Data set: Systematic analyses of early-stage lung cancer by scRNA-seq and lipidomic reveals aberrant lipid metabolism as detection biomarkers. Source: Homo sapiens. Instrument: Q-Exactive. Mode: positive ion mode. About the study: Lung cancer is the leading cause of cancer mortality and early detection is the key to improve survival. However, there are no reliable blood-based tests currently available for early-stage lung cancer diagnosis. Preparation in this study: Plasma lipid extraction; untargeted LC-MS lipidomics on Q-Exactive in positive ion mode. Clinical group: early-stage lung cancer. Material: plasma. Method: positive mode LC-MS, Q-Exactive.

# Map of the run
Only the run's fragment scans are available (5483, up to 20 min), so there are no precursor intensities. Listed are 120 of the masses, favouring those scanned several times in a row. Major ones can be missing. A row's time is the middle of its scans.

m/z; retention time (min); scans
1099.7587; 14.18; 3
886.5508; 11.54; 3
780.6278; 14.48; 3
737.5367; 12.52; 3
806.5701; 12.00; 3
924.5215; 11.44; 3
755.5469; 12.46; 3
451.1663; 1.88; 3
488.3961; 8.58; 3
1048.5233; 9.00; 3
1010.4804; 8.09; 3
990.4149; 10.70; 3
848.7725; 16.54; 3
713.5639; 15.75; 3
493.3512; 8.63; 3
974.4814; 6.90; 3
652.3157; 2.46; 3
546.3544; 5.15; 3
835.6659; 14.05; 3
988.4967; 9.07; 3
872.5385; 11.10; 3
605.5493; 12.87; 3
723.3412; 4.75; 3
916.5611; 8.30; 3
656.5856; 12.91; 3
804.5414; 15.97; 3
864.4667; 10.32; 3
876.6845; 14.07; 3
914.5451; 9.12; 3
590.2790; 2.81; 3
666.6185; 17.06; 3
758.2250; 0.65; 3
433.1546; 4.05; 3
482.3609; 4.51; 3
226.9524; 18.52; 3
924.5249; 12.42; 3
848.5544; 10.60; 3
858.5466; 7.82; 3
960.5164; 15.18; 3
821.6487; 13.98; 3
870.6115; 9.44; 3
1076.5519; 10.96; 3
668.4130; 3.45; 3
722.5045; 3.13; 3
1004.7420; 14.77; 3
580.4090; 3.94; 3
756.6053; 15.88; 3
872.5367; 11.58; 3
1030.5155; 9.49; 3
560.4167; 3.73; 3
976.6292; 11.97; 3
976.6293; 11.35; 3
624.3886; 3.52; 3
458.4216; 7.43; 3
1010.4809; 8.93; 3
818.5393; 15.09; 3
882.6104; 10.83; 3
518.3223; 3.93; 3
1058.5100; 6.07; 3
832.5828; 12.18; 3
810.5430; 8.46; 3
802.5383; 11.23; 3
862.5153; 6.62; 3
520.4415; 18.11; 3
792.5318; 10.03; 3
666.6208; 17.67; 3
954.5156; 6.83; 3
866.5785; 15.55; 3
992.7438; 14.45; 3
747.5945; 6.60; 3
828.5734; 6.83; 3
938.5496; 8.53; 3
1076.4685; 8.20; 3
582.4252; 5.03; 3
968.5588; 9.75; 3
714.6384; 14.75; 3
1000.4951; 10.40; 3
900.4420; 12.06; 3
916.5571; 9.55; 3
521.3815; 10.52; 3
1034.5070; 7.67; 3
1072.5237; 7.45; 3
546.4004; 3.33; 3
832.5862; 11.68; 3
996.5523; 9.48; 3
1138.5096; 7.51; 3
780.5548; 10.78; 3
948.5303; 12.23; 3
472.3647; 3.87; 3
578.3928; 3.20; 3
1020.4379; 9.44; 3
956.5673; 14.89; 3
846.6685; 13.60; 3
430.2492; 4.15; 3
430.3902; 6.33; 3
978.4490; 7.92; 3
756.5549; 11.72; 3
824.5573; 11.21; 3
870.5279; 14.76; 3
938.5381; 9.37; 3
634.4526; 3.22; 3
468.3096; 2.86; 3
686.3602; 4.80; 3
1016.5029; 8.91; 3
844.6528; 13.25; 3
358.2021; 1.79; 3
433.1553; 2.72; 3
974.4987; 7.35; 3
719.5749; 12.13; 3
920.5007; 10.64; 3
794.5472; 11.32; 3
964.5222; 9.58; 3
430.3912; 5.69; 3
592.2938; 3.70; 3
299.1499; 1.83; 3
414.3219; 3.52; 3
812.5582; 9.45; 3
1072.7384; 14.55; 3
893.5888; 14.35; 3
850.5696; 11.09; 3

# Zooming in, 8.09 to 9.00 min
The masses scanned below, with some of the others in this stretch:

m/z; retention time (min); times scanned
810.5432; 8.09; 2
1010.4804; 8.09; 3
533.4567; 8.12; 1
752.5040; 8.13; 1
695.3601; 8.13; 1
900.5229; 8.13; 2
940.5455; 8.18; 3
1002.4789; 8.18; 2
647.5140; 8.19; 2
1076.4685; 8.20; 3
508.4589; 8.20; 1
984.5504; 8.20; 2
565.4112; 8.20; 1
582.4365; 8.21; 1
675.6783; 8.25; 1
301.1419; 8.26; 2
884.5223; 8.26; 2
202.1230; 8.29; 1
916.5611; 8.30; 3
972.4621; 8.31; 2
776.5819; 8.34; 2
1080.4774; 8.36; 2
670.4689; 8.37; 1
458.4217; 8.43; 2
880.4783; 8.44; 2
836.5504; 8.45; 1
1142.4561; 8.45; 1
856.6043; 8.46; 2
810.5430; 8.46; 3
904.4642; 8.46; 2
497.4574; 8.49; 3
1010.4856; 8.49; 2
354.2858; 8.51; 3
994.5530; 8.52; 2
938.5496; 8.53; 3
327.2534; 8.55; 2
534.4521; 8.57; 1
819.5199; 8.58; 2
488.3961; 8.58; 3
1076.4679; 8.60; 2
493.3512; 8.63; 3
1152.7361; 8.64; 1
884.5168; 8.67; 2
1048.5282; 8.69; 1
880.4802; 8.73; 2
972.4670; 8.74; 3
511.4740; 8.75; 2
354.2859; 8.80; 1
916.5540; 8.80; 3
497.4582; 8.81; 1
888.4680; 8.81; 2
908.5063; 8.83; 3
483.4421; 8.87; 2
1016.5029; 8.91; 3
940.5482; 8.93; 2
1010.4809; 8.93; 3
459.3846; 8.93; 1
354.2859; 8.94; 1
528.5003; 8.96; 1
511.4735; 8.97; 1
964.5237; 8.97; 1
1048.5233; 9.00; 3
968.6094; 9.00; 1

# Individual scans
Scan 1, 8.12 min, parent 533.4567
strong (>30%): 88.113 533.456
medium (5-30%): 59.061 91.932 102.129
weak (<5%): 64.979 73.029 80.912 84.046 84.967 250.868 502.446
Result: Composition C32H62NaO4+; not identified further. Another ion of the same compound would help confirm this. Some main peaks are unassigned, so the spectrum may be mixed.

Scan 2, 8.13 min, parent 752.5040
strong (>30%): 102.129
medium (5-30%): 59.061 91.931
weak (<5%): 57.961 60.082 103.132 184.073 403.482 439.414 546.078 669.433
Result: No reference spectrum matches. No formula scored well. Low-mass fragments fit 102.129 C6H16N+, 59.061 C2H7N2+.

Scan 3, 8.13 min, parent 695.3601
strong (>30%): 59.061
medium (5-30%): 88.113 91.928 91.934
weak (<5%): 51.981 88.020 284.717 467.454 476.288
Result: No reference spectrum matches. No formula scored well. Low-mass fragments fit 88.113 C5H14N+, 59.061 C2H7N2+.

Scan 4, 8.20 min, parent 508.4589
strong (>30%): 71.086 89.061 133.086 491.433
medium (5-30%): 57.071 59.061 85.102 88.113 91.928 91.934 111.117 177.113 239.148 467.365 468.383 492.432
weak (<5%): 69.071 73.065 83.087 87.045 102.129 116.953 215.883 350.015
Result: Ion C28H62NO6+, likely [M+NH4]+ of C28H58O6; structure open. (p = 0.90). Likely class: Organooxygen compounds.
Possible structures for C28H58O6 [M+NH4]+ (probability):
  2-[2-[2-[2-(2-octadecoxyethoxy)ethoxy]ethoxy]ethoxy]ethanol, CCCCCCCCCCCCCCCCCCOCCOCCOCCOCCOCCO, p=49%
  something else, p=51%
Annotated peaks:
  492.432 = C27H58NO6+ (loss of CH4)
  491.433 = C28H59O6+ (loss of NH3)
  111.117 = C8H15+
  85.102 = C6H13+
  71.086 = C5H11+
  57.071 = C4H9+

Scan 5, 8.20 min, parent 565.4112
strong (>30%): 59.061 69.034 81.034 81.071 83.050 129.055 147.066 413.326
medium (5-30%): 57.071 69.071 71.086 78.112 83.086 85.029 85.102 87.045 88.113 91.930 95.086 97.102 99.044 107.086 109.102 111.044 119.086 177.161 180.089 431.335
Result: Ion C33H57O7+, likely [M+H]+ of C33H56O7; structure open. (p = 0.82).
Annotated peaks:
  431.335 = C31H43O+
  413.326 = C24H45O5+
  147.066 = C6H11O4+
  129.055 = C6H9O3+
  119.086 = C9H11+
  111.044 = C6H7O2+
  109.102 = C8H13+
  107.086 = C8H11+
  99.044 = C5H7O2+
  97.102 = C7H13+
  95.086 = C7H11+
  87.045 = C4H7O2+
  85.102 = C6H13+
  85.029 = C4H5O2+
  83.086 = C6H11+
  83.050 = C5H7O+
  81.071 = C6H9+
  81.034 = C5H5O+
  71.086 = C5H11+
  69.071 = C5H9+
  69.034 = C4H5O+
  57.071 = C4H9+

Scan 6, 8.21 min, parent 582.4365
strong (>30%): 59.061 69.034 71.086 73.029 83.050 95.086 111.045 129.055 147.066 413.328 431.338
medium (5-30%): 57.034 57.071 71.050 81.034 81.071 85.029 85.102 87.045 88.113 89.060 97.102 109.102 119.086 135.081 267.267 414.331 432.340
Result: Comes out with scan 5, and together they fit one molecule, C33H56O7, as [M+H]+ there and [M+NH4]+ here. The ion is then C33H60NO7+.
Annotated peaks:
  431.338 = C24H47O6+
  413.328 = C24H45O5+
  147.066 = C6H11O4+
  135.081 = C9H11O+
  129.055 = C6H9O3+
  119.086 = C9H11+
  111.045 = C6H7O2+
  109.102 = C8H13+
  97.102 = C7H13+
  95.086 = C7H11+
  87.045 = C4H7O2+
  85.102 = C6H13+
  85.029 = C4H5O2+
  83.050 = C5H7O+
  81.071 = C6H9+
  81.034 = C5H5O+
  73.029 = C3H5O2+
  71.086 = C5H11+
  71.050 = C4H7O+
  69.034 = C4H5O+
  57.071 = C4H9+
  57.034 = C3H5O+

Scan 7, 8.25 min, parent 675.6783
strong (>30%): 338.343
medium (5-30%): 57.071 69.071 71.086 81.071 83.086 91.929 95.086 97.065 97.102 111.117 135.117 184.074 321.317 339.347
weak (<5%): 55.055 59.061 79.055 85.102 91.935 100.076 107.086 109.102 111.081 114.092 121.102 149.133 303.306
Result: Composition C44H87N2O2+; not identified further. A better scan would help confirm this. (p = 0.94).
Annotated peaks:
  338.343 = C22H44NO+
  321.317 = C22H41O+
  303.306 = C22H39+
  135.117 = C10H15+
  121.102 = C9H13+
  111.117 = C8H15+
  109.102 = C8H13+
  100.076 = C5H10NO+
  97.102 = C7H13+
  97.065 = C6H9O+
  95.086 = C7H11+
  83.086 = C6H11+
  81.071 = C6H9+
  71.086 = C5H11+
  69.071 = C5H9+
  57.071 = C4H9+

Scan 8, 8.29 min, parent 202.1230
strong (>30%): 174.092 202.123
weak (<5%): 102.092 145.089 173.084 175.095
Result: [M+H]+ of C13H15NO; best candidate, uncertain: 6-ethoxy-2,4-dimethylquinoline, CCOc1ccc2nc(C)cc(C)c2c1. (p = 0.67). Likely class: Quinolines and derivatives.
Possible structures for C13H15NO [M+H]+ (probability):
  6-ethoxy-2,4-dimethylquinoline, CCOc1ccc2nc(C)cc(C)c2c1, p=67%
  something else, p=33%
Annotated peaks:
  202.123 = precursor
  174.092 = C11H12NO+ (loss of C2H4)

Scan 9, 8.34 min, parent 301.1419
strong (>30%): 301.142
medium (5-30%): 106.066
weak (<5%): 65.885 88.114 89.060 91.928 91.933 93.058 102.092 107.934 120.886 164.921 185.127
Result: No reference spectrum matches. No formula scored well. Low-mass fragments fit 106.066 C7H8N+, 89.060 C4H9O2+, 88.114 C5H14N+. Often a marker: 89.060 (polyethylene glycol unit); isomers are possible.

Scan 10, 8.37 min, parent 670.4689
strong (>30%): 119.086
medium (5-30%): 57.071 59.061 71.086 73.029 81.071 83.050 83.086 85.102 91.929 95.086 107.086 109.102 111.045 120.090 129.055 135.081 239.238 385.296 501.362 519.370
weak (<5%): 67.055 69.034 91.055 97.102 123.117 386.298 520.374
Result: Ion C40H64NO7+, likely [M+NH4]+ of C40H60O7; structure open. (p = 0.81).
Annotated peaks:
  519.370 = C31H51O6+
  501.362 = C31H49O5+
  385.296 = C22H41O5+
  239.238 = C16H31O+
  135.081 = C9H11O+
  129.055 = C6H9O3+
  119.086 = C9H11+
  111.045 = C6H7O2+
  109.102 = C8H13+
  107.086 = C8H11+
  95.086 = C7H11+
  85.102 = C6H13+
  83.086 = C6H11+
  83.050 = C5H7O+
  81.071 = C6H9+
  73.029 = C3H5O2+
  71.086 = C5H11+
  69.034 = C4H5O+
  57.071 = C4H9+

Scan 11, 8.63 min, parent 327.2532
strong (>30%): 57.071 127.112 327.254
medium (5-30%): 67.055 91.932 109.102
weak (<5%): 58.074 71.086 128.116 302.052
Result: Composition C19H35O4+; not identified further. Possibly formed in the source. (p = 0.99).
Annotated peaks:
  327.254 = precursor
  127.112 = C8H15O+
  109.102 = C8H13+
  67.055 = C5H7+
  57.071 = C4H9+

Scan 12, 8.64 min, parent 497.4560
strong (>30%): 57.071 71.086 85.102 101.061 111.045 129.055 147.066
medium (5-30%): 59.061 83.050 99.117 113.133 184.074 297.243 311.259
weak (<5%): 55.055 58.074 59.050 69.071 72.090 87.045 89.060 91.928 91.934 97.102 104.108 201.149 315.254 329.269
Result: Composition C31H61O4+; not identified further. (p = 0.99).
Annotated peaks:
  311.259 = C19H35O3+
  297.243 = C18H33O3+
  147.066 = C6H11O4+
  129.055 = C6H9O3+
  113.133 = C8H17+
  111.045 = C6H7O2+
  101.061 = C5H9O2+
  99.117 = C7H15+
  85.102 = C6H13+
  83.050 = C5H7O+
  71.086 = C5H11+
  57.071 = C4H9+

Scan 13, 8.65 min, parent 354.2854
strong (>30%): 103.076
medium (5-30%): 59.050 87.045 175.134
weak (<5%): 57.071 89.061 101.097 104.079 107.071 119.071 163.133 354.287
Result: Ion C17H40NO6+, likely [M+NH4]+ of C17H36O6; structure open. (p = 0.95).
Possible structures for C17H36O6 [M+NH4]+ (probability):
  CCCCOCCOCCOCOCCOCCOCCCC, p=42%
  something else, p=58%
Annotated peaks:
  354.287 = precursor
  175.134 = C9H19O3+
  103.076 = C5H11O2+
  87.045 = C4H7O2+
  59.050 = C3H7O+

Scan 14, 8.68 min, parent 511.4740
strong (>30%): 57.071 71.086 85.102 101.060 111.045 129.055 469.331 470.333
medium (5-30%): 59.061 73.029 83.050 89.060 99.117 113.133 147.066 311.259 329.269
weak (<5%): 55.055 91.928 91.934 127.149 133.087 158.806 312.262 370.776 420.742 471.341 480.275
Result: Composition C32H63O4+; not identified further. (p = 0.99).
Annotated peaks:
  329.269 = C19H37O4+
  311.259 = C19H35O3+
  147.066 = C6H11O4+
  129.055 = C6H9O3+
  113.133 = C8H17+
  111.045 = C6H7O2+
  101.060 = C5H9O2+
  99.117 = C7H15+
  85.102 = C6H13+
  83.050 = C5H7O+
  73.029 = C3H5O2+
  71.086 = C5H11+
  57.071 = C4H9+

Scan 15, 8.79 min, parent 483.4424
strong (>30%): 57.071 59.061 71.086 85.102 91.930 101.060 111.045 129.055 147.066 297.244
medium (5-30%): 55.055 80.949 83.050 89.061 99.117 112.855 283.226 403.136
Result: Ion C30H59O4+, likely [M+H]+ of C30H58O4; structure open. (p = 0.98). Likely class: Fatty Acyls.
Possible structures for C30H58O4 [M+H]+ (probability):
  bis(10-methylundecyl) hexanedioate, CC(C)CCCCCCCCCOC(=O)CCCCC(=O)OCCCCCCCCCC(C)C, p=24%
  didodecyl hexanedioate, CCCCCCCCCCCCOC(=O)CCCCC(=O)OCCCCCCCCCCCC, p=9%
  bis(2-ethyldecyl) hexanedioate, CCCCCCCCC(CC)COC(=O)CCCCC(=O)OCC(CC)CCCCCCCC, p=5%
  bis(2-butyloctyl) hexanedioate, CCCCCCC(CCCC)COC(=O)CCCCC(=O)OCC(CCCC)CCCCCC, p=4%
  something else, p=58%
Annotated peaks:
  297.244 = C18H33O3+
  283.226 = C17H31O3+
  147.066 = C6H11O4+
  129.055 = C6H9O3+
  111.045 = C6H7O2+
  101.060 = C5H9O2+
  99.117 = C7H15+
  85.102 = C6H13+
  83.050 = C5H7O+
  71.086 = C5H11+
  57.071 = C4H9+
  55.055 = C4H7+

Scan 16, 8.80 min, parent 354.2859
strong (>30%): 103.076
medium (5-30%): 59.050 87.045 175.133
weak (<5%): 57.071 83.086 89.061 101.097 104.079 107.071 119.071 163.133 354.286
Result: Ion C17H40NO6+, likely [M+NH4]+ of C17H36O6; structure open. (p = 0.95). Likely class: Organooxygen compounds.
Possible structures for C17H36O6 [M+NH4]+ (probability):
  CCCCOCCOCCOCOCCOCCOCCCC, p=42%
  something else, p=58%
Annotated peaks:
  354.286 = precursor
  175.133 = C9H19O3+
  103.076 = C5H11O2+
  87.045 = C4H7O2+
  59.050 = C3H7O+

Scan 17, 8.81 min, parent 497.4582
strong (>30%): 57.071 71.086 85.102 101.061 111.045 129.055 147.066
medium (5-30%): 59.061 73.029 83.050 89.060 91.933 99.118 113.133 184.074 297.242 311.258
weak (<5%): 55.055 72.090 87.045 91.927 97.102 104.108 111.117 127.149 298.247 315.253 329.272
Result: Composition C31H61O4+; not identified further. (p = 0.99). Likely class: Fatty Acyls.
Annotated peaks:
  311.258 = C19H35O3+
  297.242 = C18H33O3+
  147.066 = C6H11O4+
  129.055 = C6H9O3+
  113.133 = C8H17+
  111.045 = C6H7O2+
  101.061 = C5H9O2+
  99.118 = C7H15+
  85.102 = C6H13+
  83.050 = C5H7O+
  73.029 = C3H5O2+
  71.086 = C5H11+
  57.071 = C4H9+

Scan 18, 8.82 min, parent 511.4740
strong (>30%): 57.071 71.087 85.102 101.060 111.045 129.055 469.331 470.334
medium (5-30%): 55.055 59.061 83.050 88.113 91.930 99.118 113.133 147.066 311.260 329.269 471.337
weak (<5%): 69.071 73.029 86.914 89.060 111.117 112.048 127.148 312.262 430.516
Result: Composition C32H63O4+; not identified further. (p = 0.99).
Annotated peaks:
  329.269 = C19H37O4+
  311.260 = C19H35O3+
  147.066 = C6H11O4+
  129.055 = C6H9O3+
  113.133 = C8H17+
  111.045 = C6H7O2+
  101.060 = C5H9O2+
  99.118 = C7H15+
  85.102 = C6H13+
  83.050 = C5H7O+
  71.087 = C5H11+
  57.071 = C4H9+
  55.055 = C4H7+

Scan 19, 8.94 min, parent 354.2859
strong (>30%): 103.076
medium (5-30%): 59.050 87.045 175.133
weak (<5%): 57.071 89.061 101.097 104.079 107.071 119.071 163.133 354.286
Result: Ion C17H40NO6+, likely [M+NH4]+ of C17H36O6; structure open. (p = 0.95). Likely class: Organooxygen compounds.
Possible structures for C17H36O6 [M+NH4]+ (probability):
  CCCCOCCOCCOCOCCOCCOCCCC, p=42%
  something else, p=58%
Annotated peaks:
  354.286 = precursor
  175.133 = C9H19O3+
  103.076 = C5H11O2+
  87.045 = C4H7O2+
  59.050 = C3H7O+

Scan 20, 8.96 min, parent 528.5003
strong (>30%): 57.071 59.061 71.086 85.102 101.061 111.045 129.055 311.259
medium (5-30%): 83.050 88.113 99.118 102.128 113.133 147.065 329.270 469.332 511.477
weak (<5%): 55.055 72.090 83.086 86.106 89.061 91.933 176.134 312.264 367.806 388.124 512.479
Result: Composition C32H66NO4+; not identified further. (p = 0.95). Likely class: Fatty Acyls.
Annotated peaks:
  511.477 = C32H63O4+ (loss of NH3)
  329.270 = C19H37O4+
  147.065 = C6H11O4+
  129.055 = C6H9O3+
  113.133 = C8H17+
  111.045 = C6H7O2+
  101.061 = C5H9O2+
  99.118 = C7H15+
  85.102 = C6H13+
  83.050 = C5H7O+
  71.086 = C5H11+
  57.071 = C4H9+
  55.055 = C4H7+

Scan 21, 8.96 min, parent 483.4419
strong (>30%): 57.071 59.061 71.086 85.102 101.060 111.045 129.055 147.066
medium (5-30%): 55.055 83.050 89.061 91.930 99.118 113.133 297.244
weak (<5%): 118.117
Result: Ion C30H59O4+, likely [M+H]+ of C30H58O4; structure open. (p = 0.98). Likely class: Fatty Acyls.
Possible structures for C30H58O4 [M+H]+ (probability):
  bis(10-methylundecyl) hexanedioate, CC(C)CCCCCCCCCOC(=O)CCCCC(=O)OCCCCCCCCCC(C)C, p=24%
  didodecyl hexanedioate, CCCCCCCCCCCCOC(=O)CCCCC(=O)OCCCCCCCCCCCC, p=9%
  bis(2-ethyldecyl) hexanedioate, CCCCCCCCC(CC)COC(=O)CCCCC(=O)OCC(CC)CCCCCCCC, p=5%
  bis(2-butyloctyl) hexanedioate, CCCCCCC(CCCC)COC(=O)CCCCC(=O)OCC(CCCC)CCCCCC, p=4%
  something else, p=58%
Annotated peaks:
  297.244 = C18H33O3+
  147.066 = C6H11O4+
  129.055 = C6H9O3+
  113.133 = C8H17+
  111.045 = C6H7O2+
  101.060 = C5H9O2+
  99.118 = C7H15+
  85.102 = C6H13+
  83.050 = C5H7O+
  71.086 = C5H11+
  57.071 = C4H9+
  55.055 = C4H7+

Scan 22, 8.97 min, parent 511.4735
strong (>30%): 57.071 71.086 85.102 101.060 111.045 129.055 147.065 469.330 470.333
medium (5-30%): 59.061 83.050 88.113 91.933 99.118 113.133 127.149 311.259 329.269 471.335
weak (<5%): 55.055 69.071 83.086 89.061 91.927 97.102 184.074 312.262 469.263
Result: Composition C32H63O4+; not identified further. (p = 0.99).
Annotated peaks:
  329.269 = C19H37O4+
  311.259 = C19H35O3+
  147.065 = C6H11O4+
  129.055 = C6H9O3+
  127.149 = C9H19+
  113.133 = C8H17+
  111.045 = C6H7O2+
  101.060 = C5H9O2+
  99.118 = C7H15+
  85.102 = C6H13+
  83.050 = C5H7O+
  71.086 = C5H11+
  57.071 = C4H9+

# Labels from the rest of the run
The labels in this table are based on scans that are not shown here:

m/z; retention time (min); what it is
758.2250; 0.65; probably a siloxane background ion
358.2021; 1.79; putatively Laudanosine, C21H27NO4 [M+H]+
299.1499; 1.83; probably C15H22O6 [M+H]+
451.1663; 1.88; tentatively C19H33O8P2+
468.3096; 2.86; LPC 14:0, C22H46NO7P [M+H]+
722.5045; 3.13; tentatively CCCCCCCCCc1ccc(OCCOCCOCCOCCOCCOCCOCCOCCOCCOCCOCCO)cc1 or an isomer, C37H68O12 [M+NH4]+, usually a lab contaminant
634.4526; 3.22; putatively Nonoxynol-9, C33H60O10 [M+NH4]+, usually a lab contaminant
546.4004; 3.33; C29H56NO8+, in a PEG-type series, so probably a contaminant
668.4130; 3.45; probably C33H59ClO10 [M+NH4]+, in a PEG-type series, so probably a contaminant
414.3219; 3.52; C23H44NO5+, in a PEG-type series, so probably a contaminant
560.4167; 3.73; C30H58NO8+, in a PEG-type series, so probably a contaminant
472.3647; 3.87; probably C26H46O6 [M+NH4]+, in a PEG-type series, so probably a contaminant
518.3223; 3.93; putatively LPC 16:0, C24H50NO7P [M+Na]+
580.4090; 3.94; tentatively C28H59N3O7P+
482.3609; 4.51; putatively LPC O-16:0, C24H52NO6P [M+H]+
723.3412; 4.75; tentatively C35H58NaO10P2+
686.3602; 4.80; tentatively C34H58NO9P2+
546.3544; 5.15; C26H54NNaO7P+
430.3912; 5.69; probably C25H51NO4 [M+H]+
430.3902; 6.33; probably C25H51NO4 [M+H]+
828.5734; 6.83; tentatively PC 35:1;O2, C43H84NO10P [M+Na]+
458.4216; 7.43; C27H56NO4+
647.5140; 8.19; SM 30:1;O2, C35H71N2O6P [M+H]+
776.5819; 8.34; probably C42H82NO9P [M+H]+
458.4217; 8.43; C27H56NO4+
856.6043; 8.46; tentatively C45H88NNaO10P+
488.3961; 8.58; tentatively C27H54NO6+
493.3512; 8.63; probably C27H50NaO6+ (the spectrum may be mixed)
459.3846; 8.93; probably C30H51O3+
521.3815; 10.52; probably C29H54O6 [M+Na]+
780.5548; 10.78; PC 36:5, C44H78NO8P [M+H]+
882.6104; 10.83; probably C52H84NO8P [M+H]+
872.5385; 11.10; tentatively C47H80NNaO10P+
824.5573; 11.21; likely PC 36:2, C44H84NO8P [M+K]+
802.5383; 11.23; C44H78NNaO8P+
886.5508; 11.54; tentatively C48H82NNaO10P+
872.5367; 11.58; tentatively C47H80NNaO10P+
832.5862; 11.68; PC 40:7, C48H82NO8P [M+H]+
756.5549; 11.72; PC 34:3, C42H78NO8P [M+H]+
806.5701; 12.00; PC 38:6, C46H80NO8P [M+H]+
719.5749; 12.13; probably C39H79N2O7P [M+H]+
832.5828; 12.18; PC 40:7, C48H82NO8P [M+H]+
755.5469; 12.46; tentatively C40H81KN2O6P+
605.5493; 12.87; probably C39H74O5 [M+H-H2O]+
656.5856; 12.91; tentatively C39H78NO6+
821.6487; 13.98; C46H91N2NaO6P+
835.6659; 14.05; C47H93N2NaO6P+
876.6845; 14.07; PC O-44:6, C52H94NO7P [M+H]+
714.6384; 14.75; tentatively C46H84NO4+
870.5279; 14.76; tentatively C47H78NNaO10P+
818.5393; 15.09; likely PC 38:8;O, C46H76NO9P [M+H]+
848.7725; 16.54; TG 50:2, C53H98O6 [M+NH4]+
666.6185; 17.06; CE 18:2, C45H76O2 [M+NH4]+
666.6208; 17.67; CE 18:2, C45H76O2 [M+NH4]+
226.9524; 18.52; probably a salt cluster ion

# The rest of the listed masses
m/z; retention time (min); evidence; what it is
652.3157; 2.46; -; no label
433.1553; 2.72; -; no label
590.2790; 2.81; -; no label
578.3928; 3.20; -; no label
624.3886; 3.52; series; likely a PEG-type polymer or detergent, in a series with steps of C2H4O
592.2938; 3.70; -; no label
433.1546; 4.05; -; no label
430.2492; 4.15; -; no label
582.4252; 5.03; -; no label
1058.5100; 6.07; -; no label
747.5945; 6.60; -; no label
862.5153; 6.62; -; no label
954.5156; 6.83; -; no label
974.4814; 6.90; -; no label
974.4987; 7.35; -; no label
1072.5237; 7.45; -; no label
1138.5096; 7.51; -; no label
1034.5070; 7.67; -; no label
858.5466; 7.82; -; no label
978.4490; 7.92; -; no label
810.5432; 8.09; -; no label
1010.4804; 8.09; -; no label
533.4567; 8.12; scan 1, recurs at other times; probably C32H62NaO4+ (the spectrum may be mixed) (perhaps background, or a peak's tail)
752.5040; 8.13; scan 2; no label
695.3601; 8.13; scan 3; no label
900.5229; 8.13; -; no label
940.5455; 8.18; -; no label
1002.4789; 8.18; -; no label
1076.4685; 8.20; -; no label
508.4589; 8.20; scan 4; probably C28H58O6 [M+NH4]+
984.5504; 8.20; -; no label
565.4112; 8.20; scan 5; probably C33H56O7 [M+H]+
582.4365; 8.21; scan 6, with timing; probably [M+NH4]+ of the molecule that gives 565.4112 (C33H56O7)
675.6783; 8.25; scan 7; probably C44H87N2O2+
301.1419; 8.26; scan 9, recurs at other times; no label (perhaps background, or a peak's tail)
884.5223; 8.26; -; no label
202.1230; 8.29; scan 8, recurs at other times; tentatively 6-ethoxy-2,4-dimethylquinoline, C13H15NO [M+H]+ (perhaps background, or a peak's tail)
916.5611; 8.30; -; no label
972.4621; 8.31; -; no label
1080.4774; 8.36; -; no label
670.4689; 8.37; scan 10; probably C40H60O7 [M+NH4]+
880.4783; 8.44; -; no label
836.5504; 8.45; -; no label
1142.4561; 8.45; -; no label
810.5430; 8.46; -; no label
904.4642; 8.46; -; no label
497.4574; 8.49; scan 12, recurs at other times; C31H61O4+ (perhaps background, or a peak's tail)
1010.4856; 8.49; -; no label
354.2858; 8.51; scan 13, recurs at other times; probably C17H36O6 [M+NH4]+ (perhaps background, or a peak's tail)
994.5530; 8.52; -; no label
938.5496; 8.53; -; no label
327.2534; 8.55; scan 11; C19H35O4+
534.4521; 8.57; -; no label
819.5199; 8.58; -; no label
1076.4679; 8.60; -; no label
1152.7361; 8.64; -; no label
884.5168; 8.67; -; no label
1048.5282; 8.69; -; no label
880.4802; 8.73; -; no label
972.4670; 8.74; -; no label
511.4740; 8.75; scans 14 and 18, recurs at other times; C32H63O4+ (perhaps background, or a peak's tail)
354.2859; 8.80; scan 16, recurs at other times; probably C17H36O6 [M+NH4]+ (perhaps background, or a peak's tail)
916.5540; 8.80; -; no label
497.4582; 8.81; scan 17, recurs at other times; C31H61O4+ (perhaps background, or a peak's tail)
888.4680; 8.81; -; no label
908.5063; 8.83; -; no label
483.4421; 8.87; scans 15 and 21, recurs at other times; probably C30H58O4 [M+H]+ (perhaps background, or a peak's tail)
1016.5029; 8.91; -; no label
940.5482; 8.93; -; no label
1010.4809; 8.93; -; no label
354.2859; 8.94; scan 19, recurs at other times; probably C17H36O6 [M+NH4]+ (perhaps background, or a peak's tail)
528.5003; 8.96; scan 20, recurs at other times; C32H66NO4+ (perhaps background, or a peak's tail)
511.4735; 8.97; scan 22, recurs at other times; C32H63O4+ (perhaps background, or a peak's tail)
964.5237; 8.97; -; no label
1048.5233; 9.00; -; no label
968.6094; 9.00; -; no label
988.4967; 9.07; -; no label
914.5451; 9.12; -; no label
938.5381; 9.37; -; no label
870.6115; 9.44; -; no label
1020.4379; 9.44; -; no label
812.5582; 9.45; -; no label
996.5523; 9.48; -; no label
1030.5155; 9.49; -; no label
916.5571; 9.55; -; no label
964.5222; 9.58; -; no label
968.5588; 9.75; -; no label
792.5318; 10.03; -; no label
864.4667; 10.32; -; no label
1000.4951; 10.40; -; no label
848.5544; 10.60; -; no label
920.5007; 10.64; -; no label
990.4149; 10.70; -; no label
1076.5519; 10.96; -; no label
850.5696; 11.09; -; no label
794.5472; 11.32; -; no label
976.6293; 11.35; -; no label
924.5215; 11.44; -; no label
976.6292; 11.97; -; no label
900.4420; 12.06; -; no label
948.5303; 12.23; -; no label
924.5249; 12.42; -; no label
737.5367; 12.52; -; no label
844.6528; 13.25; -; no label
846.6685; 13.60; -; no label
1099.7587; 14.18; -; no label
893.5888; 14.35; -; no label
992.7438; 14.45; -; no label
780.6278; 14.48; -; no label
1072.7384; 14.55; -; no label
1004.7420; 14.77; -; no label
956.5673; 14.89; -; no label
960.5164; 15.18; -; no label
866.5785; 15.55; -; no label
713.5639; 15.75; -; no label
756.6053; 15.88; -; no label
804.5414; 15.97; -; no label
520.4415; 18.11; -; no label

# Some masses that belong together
- At 8.20 min, 2 masses probably come from one molecule, C33H56O7: 565.4112 [M+H]+ and 582.4365 [M+NH4]+.